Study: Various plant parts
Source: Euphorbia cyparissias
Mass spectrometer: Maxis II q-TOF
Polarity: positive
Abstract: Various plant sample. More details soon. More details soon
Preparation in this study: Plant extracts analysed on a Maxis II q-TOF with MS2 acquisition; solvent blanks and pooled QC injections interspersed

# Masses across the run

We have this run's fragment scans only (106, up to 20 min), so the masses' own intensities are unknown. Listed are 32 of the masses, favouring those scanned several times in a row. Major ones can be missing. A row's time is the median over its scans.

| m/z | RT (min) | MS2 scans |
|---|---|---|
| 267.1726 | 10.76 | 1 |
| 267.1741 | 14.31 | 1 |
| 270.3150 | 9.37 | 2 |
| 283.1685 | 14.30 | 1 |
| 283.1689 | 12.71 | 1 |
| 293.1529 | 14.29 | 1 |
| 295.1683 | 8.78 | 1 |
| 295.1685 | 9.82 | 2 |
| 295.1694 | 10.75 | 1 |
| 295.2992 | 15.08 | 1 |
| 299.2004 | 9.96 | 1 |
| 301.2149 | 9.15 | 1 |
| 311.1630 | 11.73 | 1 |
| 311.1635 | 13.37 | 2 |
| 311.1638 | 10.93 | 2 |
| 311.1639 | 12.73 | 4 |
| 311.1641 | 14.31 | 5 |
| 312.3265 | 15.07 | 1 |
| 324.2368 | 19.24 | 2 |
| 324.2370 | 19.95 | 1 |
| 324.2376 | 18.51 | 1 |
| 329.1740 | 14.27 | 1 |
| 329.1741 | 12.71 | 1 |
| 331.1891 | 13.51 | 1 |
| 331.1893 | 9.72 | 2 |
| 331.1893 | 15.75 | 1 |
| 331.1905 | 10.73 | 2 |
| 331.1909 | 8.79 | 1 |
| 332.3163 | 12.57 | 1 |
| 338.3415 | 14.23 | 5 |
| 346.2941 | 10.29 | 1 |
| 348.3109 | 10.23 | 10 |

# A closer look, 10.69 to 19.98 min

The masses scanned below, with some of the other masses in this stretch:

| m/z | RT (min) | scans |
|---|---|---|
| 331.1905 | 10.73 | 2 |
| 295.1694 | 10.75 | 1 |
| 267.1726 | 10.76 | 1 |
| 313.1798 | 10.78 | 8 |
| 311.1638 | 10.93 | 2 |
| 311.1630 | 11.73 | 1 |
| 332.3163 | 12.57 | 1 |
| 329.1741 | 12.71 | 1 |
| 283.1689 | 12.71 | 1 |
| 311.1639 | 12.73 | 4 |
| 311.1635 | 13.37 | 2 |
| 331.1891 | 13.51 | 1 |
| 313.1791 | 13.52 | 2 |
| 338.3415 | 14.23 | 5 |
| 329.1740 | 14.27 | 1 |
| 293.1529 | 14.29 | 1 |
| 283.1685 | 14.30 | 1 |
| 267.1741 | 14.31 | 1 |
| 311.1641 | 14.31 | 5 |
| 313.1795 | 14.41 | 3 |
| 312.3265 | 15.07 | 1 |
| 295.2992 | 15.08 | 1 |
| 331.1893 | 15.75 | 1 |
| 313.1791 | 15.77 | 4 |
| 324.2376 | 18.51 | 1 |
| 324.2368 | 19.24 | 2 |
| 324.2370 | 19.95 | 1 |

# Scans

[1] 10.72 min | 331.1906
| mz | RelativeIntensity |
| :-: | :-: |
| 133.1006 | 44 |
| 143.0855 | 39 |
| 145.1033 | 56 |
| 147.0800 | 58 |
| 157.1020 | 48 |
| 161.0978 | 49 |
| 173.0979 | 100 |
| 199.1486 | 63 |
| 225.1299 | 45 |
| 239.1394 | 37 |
Likely formula C20H26O4 ([M+H]+, ion C20H27O4+). Much of the strong signal is not assigned to this ion.

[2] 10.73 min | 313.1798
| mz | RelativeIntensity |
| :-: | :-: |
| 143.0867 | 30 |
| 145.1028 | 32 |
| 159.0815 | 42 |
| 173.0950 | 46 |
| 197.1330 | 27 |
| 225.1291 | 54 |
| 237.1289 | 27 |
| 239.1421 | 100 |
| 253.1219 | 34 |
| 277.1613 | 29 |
The ion is C20H25O3+. Confidence 1.00.
Fragment ions: 277.1613 C20H21O+ loss of 2 H2O; 253.1219 C17H17O2+ loss of C3H8O; 239.1421 C17H19O+ loss of C3H6O2; 237.1289 C17H17O+ loss of C3H8O2; 225.1291 C16H17O+ loss of C4H8O2; 197.1330 C15H17+; 173.0950 C12H13O+; 159.0815 C11H11O+; 145.1028 C11H13+; 143.0867 C11H11+

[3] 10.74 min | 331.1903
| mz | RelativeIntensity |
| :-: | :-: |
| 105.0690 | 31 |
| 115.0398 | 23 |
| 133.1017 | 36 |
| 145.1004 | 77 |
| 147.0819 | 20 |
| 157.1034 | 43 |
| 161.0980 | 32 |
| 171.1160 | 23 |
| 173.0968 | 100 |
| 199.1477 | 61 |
The ion is C20H27O4+. Confidence 0.94.
Fragment ions: 199.1477 C15H19+; 173.0968 C12H13O+; 171.1160 C13H15+; 147.0819 C10H11O+; 145.1004 C11H13+; 133.1017 C10H13+; 115.0398 C5H7O3+; 105.0690 C8H9+

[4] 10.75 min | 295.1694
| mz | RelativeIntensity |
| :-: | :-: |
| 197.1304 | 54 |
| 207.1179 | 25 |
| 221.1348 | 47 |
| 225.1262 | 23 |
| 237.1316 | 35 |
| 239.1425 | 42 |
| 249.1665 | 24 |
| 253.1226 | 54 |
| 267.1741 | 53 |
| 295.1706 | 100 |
Best ion formula, uncertain: C20H23O2+. Confidence 0.85.
Fragment ions: 295.1706 precursor; 267.1741 C19H23O+ loss of CO; 253.1226 C17H17O2+ loss of C3H6; 239.1425 C17H19O+ loss of C3H4O; 225.1262 C16H17O+ loss of C4H6O; 207.1179 C16H15+ loss of C4H8O2; 197.1304 C15H17+ loss of C5H6O2

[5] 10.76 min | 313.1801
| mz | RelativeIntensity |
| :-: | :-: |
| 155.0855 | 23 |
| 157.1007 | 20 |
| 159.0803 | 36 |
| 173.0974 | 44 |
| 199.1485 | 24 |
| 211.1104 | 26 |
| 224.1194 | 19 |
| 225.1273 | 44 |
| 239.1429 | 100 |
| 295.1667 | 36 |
The ion is C20H25O3+. Confidence 1.00.
Fragment ions: 295.1667 C20H23O2+ loss of H2O; 239.1429 C17H19O+ loss of C3H6O2; 225.1273 C16H17O+ loss of C4H8O2; 211.1104 C15H15O+; 199.1485 C15H19+; 173.0974 C12H13O+; 159.0803 C11H11O+; 157.1007 C12H13+; 155.0855 C12H11+

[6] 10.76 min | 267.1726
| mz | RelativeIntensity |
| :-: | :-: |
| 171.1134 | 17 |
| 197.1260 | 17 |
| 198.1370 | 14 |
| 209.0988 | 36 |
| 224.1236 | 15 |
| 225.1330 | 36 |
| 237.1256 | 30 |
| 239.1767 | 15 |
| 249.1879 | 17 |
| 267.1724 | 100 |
Best ion formula, uncertain: C19H23O+.

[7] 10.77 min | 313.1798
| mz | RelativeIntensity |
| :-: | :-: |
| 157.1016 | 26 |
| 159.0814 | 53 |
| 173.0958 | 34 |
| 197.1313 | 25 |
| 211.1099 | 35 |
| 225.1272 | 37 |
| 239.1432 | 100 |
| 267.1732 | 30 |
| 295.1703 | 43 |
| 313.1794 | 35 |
The ion is C20H25O3+. Confidence 1.00.
Fragment ions: 313.1794 precursor; 295.1703 C20H23O2+ loss of H2O; 267.1732 C19H23O+ loss of CH2O2; 239.1432 C17H19O+ loss of C3H6O2; 225.1272 C16H17O+ loss of C4H8O2; 211.1099 C15H15O+; 197.1313 C15H17+; 173.0958 C12H13O+; 159.0814 C11H11O+; 157.1016 C12H13+

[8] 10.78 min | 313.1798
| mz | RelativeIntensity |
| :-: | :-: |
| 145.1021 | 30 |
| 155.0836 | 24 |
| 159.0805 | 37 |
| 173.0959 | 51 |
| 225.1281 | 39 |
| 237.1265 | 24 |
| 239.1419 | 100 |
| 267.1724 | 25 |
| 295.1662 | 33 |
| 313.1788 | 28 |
The ion is C20H25O3+. Confidence 1.00.
Fragment ions: 313.1788 precursor; 295.1662 C20H23O2+ loss of H2O; 267.1724 C19H23O+ loss of CH2O2; 239.1419 C17H19O+ loss of C3H6O2; 237.1265 C17H17O+ loss of C3H8O2; 225.1281 C16H17O+ loss of C4H8O2; 173.0959 C12H13O+; 159.0805 C11H11O+; 155.0836 C12H11+; 145.1021 C11H13+

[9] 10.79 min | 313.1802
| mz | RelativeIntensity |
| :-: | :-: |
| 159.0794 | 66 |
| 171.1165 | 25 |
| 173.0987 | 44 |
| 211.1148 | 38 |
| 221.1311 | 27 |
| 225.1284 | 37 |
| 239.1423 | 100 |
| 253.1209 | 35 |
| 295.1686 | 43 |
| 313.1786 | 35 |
The ion is C20H25O3+. Confidence 1.00.
Fragment ions: 313.1786 precursor; 295.1686 C20H23O2+ loss of H2O; 253.1209 C17H17O2+ loss of C3H8O; 239.1423 C17H19O+ loss of C3H6O2; 225.1284 C16H17O+ loss of C4H8O2; 221.1311 C17H17+ loss of C3H8O3; 171.1165 C13H15+; 159.0794 C11H11O+

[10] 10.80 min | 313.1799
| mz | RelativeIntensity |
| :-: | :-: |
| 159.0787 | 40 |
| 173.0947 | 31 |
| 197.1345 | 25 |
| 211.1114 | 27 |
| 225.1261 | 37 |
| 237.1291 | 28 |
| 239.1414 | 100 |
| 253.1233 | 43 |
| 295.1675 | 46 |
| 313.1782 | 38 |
The ion is C20H25O3+. Confidence 1.00.
Fragment ions: 313.1782 precursor; 295.1675 C20H23O2+ loss of H2O; 253.1233 C17H17O2+ loss of C3H8O; 239.1414 C17H19O+ loss of C3H6O2; 237.1291 C17H17O+ loss of C3H8O2; 225.1261 C16H17O+ loss of C4H8O2; 211.1114 C15H15O+; 173.0947 C12H13O+; 159.0787 C11H11O+

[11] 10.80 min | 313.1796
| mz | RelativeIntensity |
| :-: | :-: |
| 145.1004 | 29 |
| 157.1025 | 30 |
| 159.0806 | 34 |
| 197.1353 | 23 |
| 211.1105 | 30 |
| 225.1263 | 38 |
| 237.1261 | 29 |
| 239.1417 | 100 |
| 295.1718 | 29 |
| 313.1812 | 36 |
The ion is C20H25O3+. Confidence 0.98.
Fragment ions: 313.1812 precursor; 295.1718 C20H23O2+ loss of H2O; 239.1417 C17H19O+ loss of C3H6O2; 237.1261 C17H17O+ loss of C3H8O2; 225.1263 C16H17O+ loss of C4H8O2; 211.1105 C15H15O+; 159.0806 C11H11O+; 157.1025 C12H13+; 145.1004 C11H13+

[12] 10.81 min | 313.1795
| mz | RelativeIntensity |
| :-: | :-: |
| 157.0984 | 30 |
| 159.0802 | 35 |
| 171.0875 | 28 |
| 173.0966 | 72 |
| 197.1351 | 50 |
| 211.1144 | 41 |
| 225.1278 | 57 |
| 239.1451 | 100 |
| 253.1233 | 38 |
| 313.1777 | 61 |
The ion is C20H25O3+.

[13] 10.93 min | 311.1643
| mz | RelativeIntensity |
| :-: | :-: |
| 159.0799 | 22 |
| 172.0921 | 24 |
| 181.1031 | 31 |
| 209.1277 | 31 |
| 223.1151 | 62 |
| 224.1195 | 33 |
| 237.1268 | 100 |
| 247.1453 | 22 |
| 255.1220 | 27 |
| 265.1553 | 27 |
The ion is C20H23O3+. Confidence 0.93.
Fragment ions: 265.1553 C19H21O+ loss of CH2O2; 247.1453 C19H19+ loss of CH2O2 + H2O; 237.1268 C17H17O+ loss of C3H6O2; 159.0799 C11H11O+

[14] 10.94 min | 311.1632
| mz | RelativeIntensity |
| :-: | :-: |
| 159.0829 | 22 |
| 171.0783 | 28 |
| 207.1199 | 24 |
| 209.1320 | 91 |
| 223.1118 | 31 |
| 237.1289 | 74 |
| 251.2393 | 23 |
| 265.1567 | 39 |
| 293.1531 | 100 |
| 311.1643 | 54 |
The ion is C20H23O3+. Confidence 0.95.
Fragment ions: 311.1643 precursor; 293.1531 C20H21O2+ loss of H2O; 265.1567 C19H21O+ loss of CH2O2; 237.1289 C17H17O+ loss of C3H6O2; 223.1118 C16H15O+ loss of C4H8O2; 209.1320 C16H17+; 171.0783 C12H11O+

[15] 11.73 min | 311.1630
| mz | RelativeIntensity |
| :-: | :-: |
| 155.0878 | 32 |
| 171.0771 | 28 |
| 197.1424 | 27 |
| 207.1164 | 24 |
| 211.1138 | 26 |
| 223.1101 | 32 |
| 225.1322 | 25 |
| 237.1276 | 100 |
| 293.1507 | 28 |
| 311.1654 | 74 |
Best ion formula, uncertain: C20H23O3+. Confidence 0.73.
Fragment ions: 311.1654 precursor; 293.1507 C20H21O2+ loss of H2O; 237.1276 C17H17O+ loss of C3H6O2; 223.1101 C16H15O+ loss of C4H8O2; 211.1138 C15H15O+; 207.1164 C16H15+

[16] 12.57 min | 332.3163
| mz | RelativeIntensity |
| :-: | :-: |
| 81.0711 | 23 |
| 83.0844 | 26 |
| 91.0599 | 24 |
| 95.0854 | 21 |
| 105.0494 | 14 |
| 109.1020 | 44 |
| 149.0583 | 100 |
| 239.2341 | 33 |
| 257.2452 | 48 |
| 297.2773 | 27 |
Best ion formula, uncertain: C19H42NO3+. Confidence 0.83.
Fragment ions: 297.2773 C19H37O2+ loss of H2O + NH3; 257.2452 C16H33O2+ loss of C3H9NO; 239.2341 C16H31O+; 109.1020 C8H13+; 95.0854 C7H11+; 83.0844 C6H11+; 81.0711 C6H9+
Candidates for C19H38O3 [M+NH4]+, with the chance of each: 2-hydroxypropyl hexadecanoate, CCCCCCCCCCCCCCCC(=O)OCC(C)O: 0.14; methyl (9R)-9-hydroxyoctadecanoate, CCCCCCCCCC(O)CCCCCCCC(=O)OC: 0.04; Methyl 12-hydroxyoctadecanoate, CCCCCCC(O)CCCCCCCCCCC(=O)OC: 0.04; not listed: 0.78

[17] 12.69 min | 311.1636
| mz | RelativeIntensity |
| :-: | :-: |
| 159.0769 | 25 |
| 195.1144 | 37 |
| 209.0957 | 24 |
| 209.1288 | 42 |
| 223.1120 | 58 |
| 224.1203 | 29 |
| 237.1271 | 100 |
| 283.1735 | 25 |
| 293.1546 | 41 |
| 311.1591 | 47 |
The ion is C20H23O3+. Confidence 0.97.
Fragment ions: 293.1546 C20H21O2+ loss of H2O; 237.1271 C17H17O+ loss of C3H6O2; 223.1120 C16H15O+ loss of C4H8O2; 209.0957 C15H13O+; 195.1144 C15H15+

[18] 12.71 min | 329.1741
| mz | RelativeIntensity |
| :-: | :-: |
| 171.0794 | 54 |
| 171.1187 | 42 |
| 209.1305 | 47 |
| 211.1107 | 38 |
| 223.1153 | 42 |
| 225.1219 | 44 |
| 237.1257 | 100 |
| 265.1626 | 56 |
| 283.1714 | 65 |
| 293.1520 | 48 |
Likely formula C20H24O4 ([M+H]+, ion C20H25O4+). Confidence 0.76.
Fragment ions: 293.1520 C20H21O2+ loss of 2 H2O; 283.1714 C19H23O2+ loss of CH2O2; 237.1257 C17H17O+ loss of C3H8O3; 211.1107 C15H15O+; 209.1305 C16H17+; 171.0794 C12H11O+

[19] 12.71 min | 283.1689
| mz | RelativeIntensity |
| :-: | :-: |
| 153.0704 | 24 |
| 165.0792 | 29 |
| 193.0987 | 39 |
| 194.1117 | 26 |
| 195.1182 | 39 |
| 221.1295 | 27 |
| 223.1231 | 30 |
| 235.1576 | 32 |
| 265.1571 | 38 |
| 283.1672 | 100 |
Best ion formula, uncertain: C19H23O2+. Confidence 0.83.
Fragment ions: 283.1672 precursor; 265.1571 C19H21O+ loss of H2O; 221.1295 C17H17+ loss of C2H6O2; 195.1182 C15H15+ loss of C4H8O2; 193.0987 C15H13+ loss of C4H10O2; 153.0704 C12H9+

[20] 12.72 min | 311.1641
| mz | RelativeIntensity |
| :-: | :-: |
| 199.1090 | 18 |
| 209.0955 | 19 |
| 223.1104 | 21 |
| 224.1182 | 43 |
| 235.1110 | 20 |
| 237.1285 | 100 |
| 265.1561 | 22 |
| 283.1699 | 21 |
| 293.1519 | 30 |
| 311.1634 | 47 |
Appears at about the same time as scan 18, and together they fit one molecule, C20H24O4, as [M+H]+ there and [M+H-H2O]+ here. So this ion is probably C20H23O3+.
Fragment ions: 311.1634 precursor; 293.1519 C20H21O2+ loss of H2O; 283.1699 C19H23O2+ loss of CO; 265.1561 C19H21O+ loss of CH2O2; 237.1285 C17H17O+ loss of C3H6O2; 235.1110 C17H15O+ loss of C3H8O2; 223.1104 C16H15O+ loss of C4H8O2; 209.0955 C15H13O+; 199.1090 C14H15O+
Candidates for C20H24O4 [M+H-H2O]+, with the chance of each: Crocetin, CC(C=CC=C(C)C(=O)O)=CC=CC=C(C)C=CC=C(C)C(=O)O: 0.40; not listed: 0.60

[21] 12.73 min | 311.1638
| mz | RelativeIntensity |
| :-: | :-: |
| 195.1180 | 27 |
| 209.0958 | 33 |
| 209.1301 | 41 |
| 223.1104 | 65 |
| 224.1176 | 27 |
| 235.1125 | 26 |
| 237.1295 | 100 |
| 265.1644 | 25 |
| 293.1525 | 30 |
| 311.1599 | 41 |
Elutes with scan 18, and the two masses fit one molecule, C20H24O4, as [M+H]+ there and [M+H-H2O]+ here. That would make the ion C20H23O3+.
Fragment ions: 311.1599 precursor; 293.1525 C20H21O2+ loss of H2O; 237.1295 C17H17O+ loss of C3H6O2; 235.1125 C17H15O+ loss of C3H8O2; 223.1104 C16H15O+ loss of C4H8O2; 209.1301 C16H17+; 209.0958 C15H13O+; 195.1180 C15H15+

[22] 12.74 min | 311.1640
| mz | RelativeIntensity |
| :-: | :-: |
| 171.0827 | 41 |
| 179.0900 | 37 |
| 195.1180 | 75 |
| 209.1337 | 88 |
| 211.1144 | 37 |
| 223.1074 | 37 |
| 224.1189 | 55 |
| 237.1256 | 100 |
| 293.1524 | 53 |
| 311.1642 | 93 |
Comes out with scan 18, and together they fit one molecule, C20H24O4, as [M+H]+ there and [M+H-H2O]+ here. So this ion is probably C20H23O3+.
Fragment ions: 311.1642 precursor; 293.1524 C20H21O2+ loss of H2O; 237.1256 C17H17O+ loss of C3H6O2; 209.1337 C16H17+; 195.1180 C15H15+

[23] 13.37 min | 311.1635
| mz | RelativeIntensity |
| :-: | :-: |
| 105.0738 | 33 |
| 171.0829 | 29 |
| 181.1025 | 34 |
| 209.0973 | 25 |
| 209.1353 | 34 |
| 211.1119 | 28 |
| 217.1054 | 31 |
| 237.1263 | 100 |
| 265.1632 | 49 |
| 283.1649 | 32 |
Best ion formula, uncertain: C20H23O3+. Much of the strong signal is not assigned to this ion.

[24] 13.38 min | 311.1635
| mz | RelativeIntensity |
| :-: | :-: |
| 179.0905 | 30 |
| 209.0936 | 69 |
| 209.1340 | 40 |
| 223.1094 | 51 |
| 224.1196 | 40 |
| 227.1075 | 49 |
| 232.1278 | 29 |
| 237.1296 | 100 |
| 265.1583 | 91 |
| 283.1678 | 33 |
The ion is C20H23O3+. Confidence 0.91.
Fragment ions: 283.1678 C19H23O2+ loss of CO; 265.1583 C19H21O+ loss of CH2O2; 237.1296 C17H17O+ loss of C3H6O2; 227.1075 C15H15O2+ loss of C5H8O; 223.1094 C16H15O+ loss of C4H8O2; 209.1340 C16H17+; 209.0936 C15H13O+

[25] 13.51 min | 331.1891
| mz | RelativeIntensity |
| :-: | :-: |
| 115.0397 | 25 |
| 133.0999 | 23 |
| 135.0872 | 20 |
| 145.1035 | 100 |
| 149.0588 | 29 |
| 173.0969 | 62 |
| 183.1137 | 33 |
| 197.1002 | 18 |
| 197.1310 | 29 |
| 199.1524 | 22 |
Best ion formula, uncertain: C20H27O4+. Much of the strong signal is not assigned to this ion.

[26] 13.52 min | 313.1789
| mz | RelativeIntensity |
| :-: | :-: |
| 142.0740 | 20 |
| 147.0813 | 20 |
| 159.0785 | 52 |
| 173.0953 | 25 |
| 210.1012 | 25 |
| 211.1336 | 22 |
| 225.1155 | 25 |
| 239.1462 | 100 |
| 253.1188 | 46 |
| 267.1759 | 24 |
Best ion formula, uncertain: C20H25O3+. Confidence 0.80.
Fragment ions: 267.1759 C19H23O+ loss of CH2O2; 253.1188 C17H17O2+ loss of C3H8O; 211.1336 C12H19O3+; 173.0953 C12H13O+; 159.0785 C11H11O+; 147.0813 C10H11O+
Candidates for C20H24O3 [M+H]+, with the chance of each: Jatrophone, CC1=CC2=CC(C)CC23OC(=C(C)C3=O)CC(C)(C)C=CC1=O: 0.21; not listed: 0.79

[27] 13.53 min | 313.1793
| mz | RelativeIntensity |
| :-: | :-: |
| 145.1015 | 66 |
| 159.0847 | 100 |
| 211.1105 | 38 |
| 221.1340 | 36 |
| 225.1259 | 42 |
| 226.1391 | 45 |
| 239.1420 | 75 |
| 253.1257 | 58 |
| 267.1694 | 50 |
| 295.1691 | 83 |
The ion is C20H25O3+. Confidence 0.96.
Fragment ions: 295.1691 C20H23O2+ loss of H2O; 239.1420 C17H19O+ loss of C3H6O2; 225.1259 C16H17O+ loss of C4H8O2; 221.1340 C17H17+ loss of C3H8O3; 211.1105 C15H15O+; 145.1015 C11H13+

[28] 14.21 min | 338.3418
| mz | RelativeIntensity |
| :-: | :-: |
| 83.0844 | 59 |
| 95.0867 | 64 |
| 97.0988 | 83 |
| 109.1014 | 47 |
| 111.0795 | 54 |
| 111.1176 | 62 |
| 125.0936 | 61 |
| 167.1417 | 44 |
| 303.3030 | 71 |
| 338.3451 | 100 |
The ion is C22H44NO+. Confidence 1.00. Class: Fatty Acyls.
Fragment ions: 338.3451 precursor; 303.3030 C22H39+ loss of H2O + NH3; 167.1417 C11H19O+; 111.1176 C8H15+; 111.0795 C7H11O+; 109.1014 C8H13+; 95.0867 C7H11+; 83.0844 C6H11+

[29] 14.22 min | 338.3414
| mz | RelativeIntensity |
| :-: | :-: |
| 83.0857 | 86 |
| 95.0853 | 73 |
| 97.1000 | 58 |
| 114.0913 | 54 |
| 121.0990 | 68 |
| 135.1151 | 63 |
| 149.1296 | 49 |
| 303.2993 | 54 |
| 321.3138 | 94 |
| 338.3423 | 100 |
Tentatively the lipid FA 22:1 amide (C22H43NO, [M+H]+). Confidence 0.56.
Fragment ions: 338.3423 precursor; 321.3138 C22H41O+ loss of NH3; 135.1151 C10H15+; 121.0990 C9H13+; 114.0913 C6H12NO+; 97.1000 C7H13+; 95.0853 C7H11+; 83.0857 C6H11+

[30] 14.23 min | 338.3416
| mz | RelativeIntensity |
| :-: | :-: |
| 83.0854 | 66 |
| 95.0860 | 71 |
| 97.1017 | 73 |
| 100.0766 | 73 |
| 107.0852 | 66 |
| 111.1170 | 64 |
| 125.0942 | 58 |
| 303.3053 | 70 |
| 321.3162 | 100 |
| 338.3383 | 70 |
Level 3: C22H43NO | [M+H]+ | FA 22:1 amide or isomer.
Fragment ions: 338.3383 precursor; 321.3162 C22H41O+ loss of NH3; 303.3053 C22H39+ loss of H2O + NH3; 125.0942 C8H13O+; 111.1170 C8H15+; 107.0852 C8H11+; 100.0766 C5H10NO+; 97.1017 C7H13+; 95.0860 C7H11+; 83.0854 C6H11+

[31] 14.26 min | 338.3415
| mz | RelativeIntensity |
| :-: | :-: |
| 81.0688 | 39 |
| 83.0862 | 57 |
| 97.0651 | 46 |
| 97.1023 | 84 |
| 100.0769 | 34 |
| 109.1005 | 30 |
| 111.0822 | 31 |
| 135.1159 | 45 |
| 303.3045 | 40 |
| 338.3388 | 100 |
Tentative: FA 22:1 amide (C22H43NO, [M+H]+).
Fragment ions: 338.3388 precursor; 303.3045 C22H39+ loss of H2O + NH3; 135.1159 C10H15+; 109.1005 C8H13+; 100.0769 C5H10NO+; 97.1023 C7H13+; 97.0651 C6H9O+; 83.0862 C6H11+; 81.0688 C6H9+

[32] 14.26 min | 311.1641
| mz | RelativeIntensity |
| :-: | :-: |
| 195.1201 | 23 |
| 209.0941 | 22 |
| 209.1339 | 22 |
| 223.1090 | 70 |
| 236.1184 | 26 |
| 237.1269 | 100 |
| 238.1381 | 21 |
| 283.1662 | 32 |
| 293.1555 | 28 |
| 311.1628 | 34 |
The ion is C20H23O3+. Confidence 0.98.
Fragment ions: 311.1628 precursor; 293.1555 C20H21O2+ loss of H2O; 283.1662 C19H23O2+ loss of CO; 237.1269 C17H17O+ loss of C3H6O2; 223.1090 C16H15O+ loss of C4H8O2; 209.1339 C16H17+; 209.0941 C15H13O+

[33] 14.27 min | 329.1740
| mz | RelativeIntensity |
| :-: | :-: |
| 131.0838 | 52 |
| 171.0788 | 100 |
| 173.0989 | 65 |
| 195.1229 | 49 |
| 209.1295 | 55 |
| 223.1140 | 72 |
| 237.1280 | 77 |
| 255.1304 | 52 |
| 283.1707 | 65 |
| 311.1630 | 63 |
The ion is C20H25O4+. Confidence 0.98.
Fragment ions: 311.1630 C20H23O3+ loss of H2O; 283.1707 C19H23O2+ loss of CH2O2; 237.1280 C17H17O+ loss of C3H8O3; 171.0788 C12H11O+; 131.0838 C10H11+

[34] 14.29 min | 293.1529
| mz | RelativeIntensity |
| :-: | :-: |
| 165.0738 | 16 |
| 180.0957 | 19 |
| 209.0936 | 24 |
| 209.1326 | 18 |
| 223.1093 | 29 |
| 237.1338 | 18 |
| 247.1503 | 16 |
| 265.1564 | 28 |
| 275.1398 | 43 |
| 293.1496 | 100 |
Best ion formula, uncertain: C20H21O2+.

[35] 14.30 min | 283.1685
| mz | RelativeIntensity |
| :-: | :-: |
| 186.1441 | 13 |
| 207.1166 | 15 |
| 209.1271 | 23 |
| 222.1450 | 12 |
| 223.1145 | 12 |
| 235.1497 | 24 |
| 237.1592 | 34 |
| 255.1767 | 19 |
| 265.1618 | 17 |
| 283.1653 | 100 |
Best ion formula, uncertain: C19H23O2+.

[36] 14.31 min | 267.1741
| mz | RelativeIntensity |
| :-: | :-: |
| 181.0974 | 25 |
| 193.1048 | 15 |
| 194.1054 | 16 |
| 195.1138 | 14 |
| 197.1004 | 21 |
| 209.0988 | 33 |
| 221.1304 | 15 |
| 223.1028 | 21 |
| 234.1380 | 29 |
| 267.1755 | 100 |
Losses from the precursor: C2H6O to 221.1304.

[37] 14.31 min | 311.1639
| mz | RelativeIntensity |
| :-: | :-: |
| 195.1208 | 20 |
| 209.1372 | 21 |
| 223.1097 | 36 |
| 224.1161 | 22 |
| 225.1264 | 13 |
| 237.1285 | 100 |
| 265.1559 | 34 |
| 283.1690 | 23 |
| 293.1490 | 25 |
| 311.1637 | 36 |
The ion is C20H23O3+. Confidence 0.99.
Fragment ions: 311.1637 precursor; 283.1690 C19H23O2+ loss of CO; 265.1559 C19H21O+ loss of CH2O2; 237.1285 C17H17O+ loss of C3H6O2; 225.1264 C16H17O+ loss of C4H6O2; 223.1097 C16H15O+ loss of C4H8O2

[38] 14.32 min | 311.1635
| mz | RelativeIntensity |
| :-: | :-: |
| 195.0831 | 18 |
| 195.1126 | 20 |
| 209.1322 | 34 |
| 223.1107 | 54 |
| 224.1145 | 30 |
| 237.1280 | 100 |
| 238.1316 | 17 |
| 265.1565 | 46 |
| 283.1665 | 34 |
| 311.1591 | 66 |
Losses from the precursor: CO to 283.1665, CH2O2 to 265.1565.

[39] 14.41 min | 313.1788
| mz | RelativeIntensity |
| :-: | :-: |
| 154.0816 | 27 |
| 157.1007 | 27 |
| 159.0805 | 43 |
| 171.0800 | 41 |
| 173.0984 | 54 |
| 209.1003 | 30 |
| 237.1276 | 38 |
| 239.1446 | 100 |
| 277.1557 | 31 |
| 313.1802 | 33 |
Best ion formula, uncertain: C20H25O3+. Confidence 0.83.
Fragment ions: 313.1802 precursor; 277.1557 C20H21O+ loss of 2 H2O; 239.1446 C17H19O+ loss of C3H6O2; 237.1276 C17H17O+ loss of C3H8O2; 171.0800 C12H11O+; 159.0805 C11H11O+; 157.1007 C12H13+
Candidates for C20H24O3 [M+H]+, with the chance of each: CC12C=CC(=O)C=C1C(CO)=CC1C2CCC2(C)C(=O)CCC12: 0.10; C=C1CC2C(C(O)CC3(C)C(=O)CCC23)C2(C)C=CC(=O)C=C12: 0.06; not listed: 0.84

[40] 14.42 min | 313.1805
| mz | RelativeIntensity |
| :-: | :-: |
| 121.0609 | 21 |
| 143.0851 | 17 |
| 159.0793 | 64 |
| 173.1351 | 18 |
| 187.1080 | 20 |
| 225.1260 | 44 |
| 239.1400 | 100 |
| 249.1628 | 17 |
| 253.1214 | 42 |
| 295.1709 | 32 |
The ion is C20H25O3+. Confidence 0.90.
Fragment ions: 295.1709 C20H23O2+ loss of H2O; 253.1214 C17H17O2+ loss of C3H8O; 249.1628 C19H21+ loss of CH2O2 + H2O; 239.1400 C17H19O+ loss of C3H6O2; 225.1260 C16H17O+ loss of C4H8O2; 159.0793 C11H11O+; 143.0851 C11H11+

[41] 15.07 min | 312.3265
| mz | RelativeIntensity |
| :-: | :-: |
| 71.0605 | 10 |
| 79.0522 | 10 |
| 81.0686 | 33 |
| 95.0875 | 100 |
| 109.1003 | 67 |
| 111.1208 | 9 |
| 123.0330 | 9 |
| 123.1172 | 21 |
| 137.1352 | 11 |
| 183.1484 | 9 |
Low-mass fragments fit 71.0605 C3H7N2+.

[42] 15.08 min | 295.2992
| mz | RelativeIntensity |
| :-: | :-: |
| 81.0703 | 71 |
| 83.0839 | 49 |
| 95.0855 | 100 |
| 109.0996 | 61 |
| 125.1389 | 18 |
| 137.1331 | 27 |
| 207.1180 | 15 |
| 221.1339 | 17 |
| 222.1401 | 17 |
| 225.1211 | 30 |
Best ion formula, uncertain: C20H39O+. Confidence 0.61.
Fragment ions: 137.1331 C10H17+; 109.0996 C8H13+; 95.0855 C7H11+; 83.0839 C6H11+; 81.0703 C6H9+
Candidates for C20H38O [M+H]+, with the chance of each: 9R,10S-Epoxy-6Z-eicosene, CCCCCC=CCC1OC1CCCCCCCCCC: 0.13; 3,7,11,15-tetramethylhexadec-1-yn-3-ol, C#CC(C)(O)CCCC(C)CCCC(C)CCCC(C)C: 0.04; CC(C)CCCC(C)C1CCC2C(C)(CO)CCCC12C: 0.03; not listed: 0.80

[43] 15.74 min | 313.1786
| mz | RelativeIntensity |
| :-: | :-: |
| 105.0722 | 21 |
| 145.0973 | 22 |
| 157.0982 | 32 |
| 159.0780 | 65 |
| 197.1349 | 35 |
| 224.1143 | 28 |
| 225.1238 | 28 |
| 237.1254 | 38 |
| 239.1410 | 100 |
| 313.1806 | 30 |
Best ion formula, uncertain: C20H25O3+. Much of the strong signal is not assigned to this ion.

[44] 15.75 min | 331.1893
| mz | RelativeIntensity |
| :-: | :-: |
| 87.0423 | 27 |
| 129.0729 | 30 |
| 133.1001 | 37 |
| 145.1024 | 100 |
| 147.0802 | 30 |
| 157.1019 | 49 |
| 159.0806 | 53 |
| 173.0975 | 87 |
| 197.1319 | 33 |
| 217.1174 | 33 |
The ion is C20H27O4+. Confidence 0.97.
Fragment ions: 197.1319 C15H17+; 173.0975 C12H13O+; 159.0806 C11H11O+; 157.1019 C12H13+; 147.0802 C10H11O+; 145.1024 C11H13+; 133.1001 C10H13+; 87.0423 C4H7O2+

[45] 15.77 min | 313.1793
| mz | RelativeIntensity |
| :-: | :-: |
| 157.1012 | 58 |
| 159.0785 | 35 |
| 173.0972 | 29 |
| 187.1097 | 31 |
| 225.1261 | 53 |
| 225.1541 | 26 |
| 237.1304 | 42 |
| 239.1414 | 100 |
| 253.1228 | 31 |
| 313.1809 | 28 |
The ion is C20H25O3+. Confidence 0.99.
Fragment ions: 313.1809 precursor; 253.1228 C17H17O2+ loss of C3H8O; 239.1414 C17H19O+ loss of C3H6O2; 225.1261 C16H17O+ loss of C4H8O2; 187.1097 C13H15O+; 173.0972 C12H13O+; 159.0785 C11H11O+; 157.1012 C12H13+
Candidates for C20H24O3 [M+H]+, with the chance of each: trenbolone acetate, CC(=O)OC1CCC2C3CCC4=CC(=O)CCC4=C3C=CC12C: 0.10; not listed: 0.90

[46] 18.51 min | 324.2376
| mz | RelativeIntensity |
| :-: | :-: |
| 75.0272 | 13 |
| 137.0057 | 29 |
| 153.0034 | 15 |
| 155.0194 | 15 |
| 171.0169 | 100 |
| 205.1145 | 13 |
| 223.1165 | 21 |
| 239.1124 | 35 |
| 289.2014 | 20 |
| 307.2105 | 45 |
Losses from the precursor: NH3 to 307.2105, H2O + NH3 to 289.2014.

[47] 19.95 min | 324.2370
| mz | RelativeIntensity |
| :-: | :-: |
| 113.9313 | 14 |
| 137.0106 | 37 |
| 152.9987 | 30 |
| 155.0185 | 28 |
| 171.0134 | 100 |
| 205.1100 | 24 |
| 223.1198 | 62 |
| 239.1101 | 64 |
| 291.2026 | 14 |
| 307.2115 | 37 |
Losses from the precursor: NH3 to 307.2115.

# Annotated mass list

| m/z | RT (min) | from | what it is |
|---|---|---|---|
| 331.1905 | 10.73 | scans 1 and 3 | probably C20H26O4 [M+H]+ (the spectrum may be mixed) |
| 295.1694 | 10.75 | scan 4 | tentatively C20H23O2+ |
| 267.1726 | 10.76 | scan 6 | tentatively C19H23O+ |
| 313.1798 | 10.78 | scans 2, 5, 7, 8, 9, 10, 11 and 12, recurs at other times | C20H25O3+ (perhaps background, or a peak's tail) |
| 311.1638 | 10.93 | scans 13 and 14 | C20H23O3+ |
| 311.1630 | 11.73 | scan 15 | tentatively C20H23O3+ |
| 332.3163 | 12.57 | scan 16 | tentatively C19H42NO3+ |
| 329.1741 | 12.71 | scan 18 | probably C20H24O4 [M+H]+ |
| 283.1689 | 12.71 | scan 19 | tentatively C19H23O2+ |
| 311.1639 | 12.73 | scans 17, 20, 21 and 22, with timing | probably [M+H-H2O]+ of the molecule that gives 329.1741 (C20H24O4) |
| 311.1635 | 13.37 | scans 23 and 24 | tentatively C20H23O3+ (the spectrum may be mixed) |
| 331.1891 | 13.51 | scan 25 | tentatively C20H27O4+ (the spectrum may be mixed) |
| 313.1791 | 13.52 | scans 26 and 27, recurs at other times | tentatively C20H25O3+ (perhaps background, or a peak's tail) |
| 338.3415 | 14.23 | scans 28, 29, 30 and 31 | tentatively FA 22:1 amide, C22H43NO [M+H]+, usually a lab contaminant |
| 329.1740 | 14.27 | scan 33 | C20H25O4+ |
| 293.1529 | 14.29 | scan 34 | tentatively C20H21O2+ |
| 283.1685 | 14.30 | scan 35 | tentatively C19H23O2+ |
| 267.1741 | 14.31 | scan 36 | no label |
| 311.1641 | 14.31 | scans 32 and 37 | C20H23O3+ |
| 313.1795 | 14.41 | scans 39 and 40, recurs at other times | tentatively C20H25O3+ (perhaps background, or a peak's tail) |
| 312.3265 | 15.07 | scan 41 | no label |
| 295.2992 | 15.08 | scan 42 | tentatively C20H39O+ |
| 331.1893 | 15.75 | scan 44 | C20H27O4+ |
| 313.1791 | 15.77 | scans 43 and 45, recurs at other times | tentatively C20H25O3+ (the spectrum may be mixed) (perhaps background, or a peak's tail) |
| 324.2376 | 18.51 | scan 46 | no label |
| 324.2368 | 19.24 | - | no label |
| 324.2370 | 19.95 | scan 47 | no label |

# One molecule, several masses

- At 12.71 min, 2 masses probably come from one molecule, C20H24O4: 329.1741 [M+H]+ and 311.1639 [M+H-H2O]+.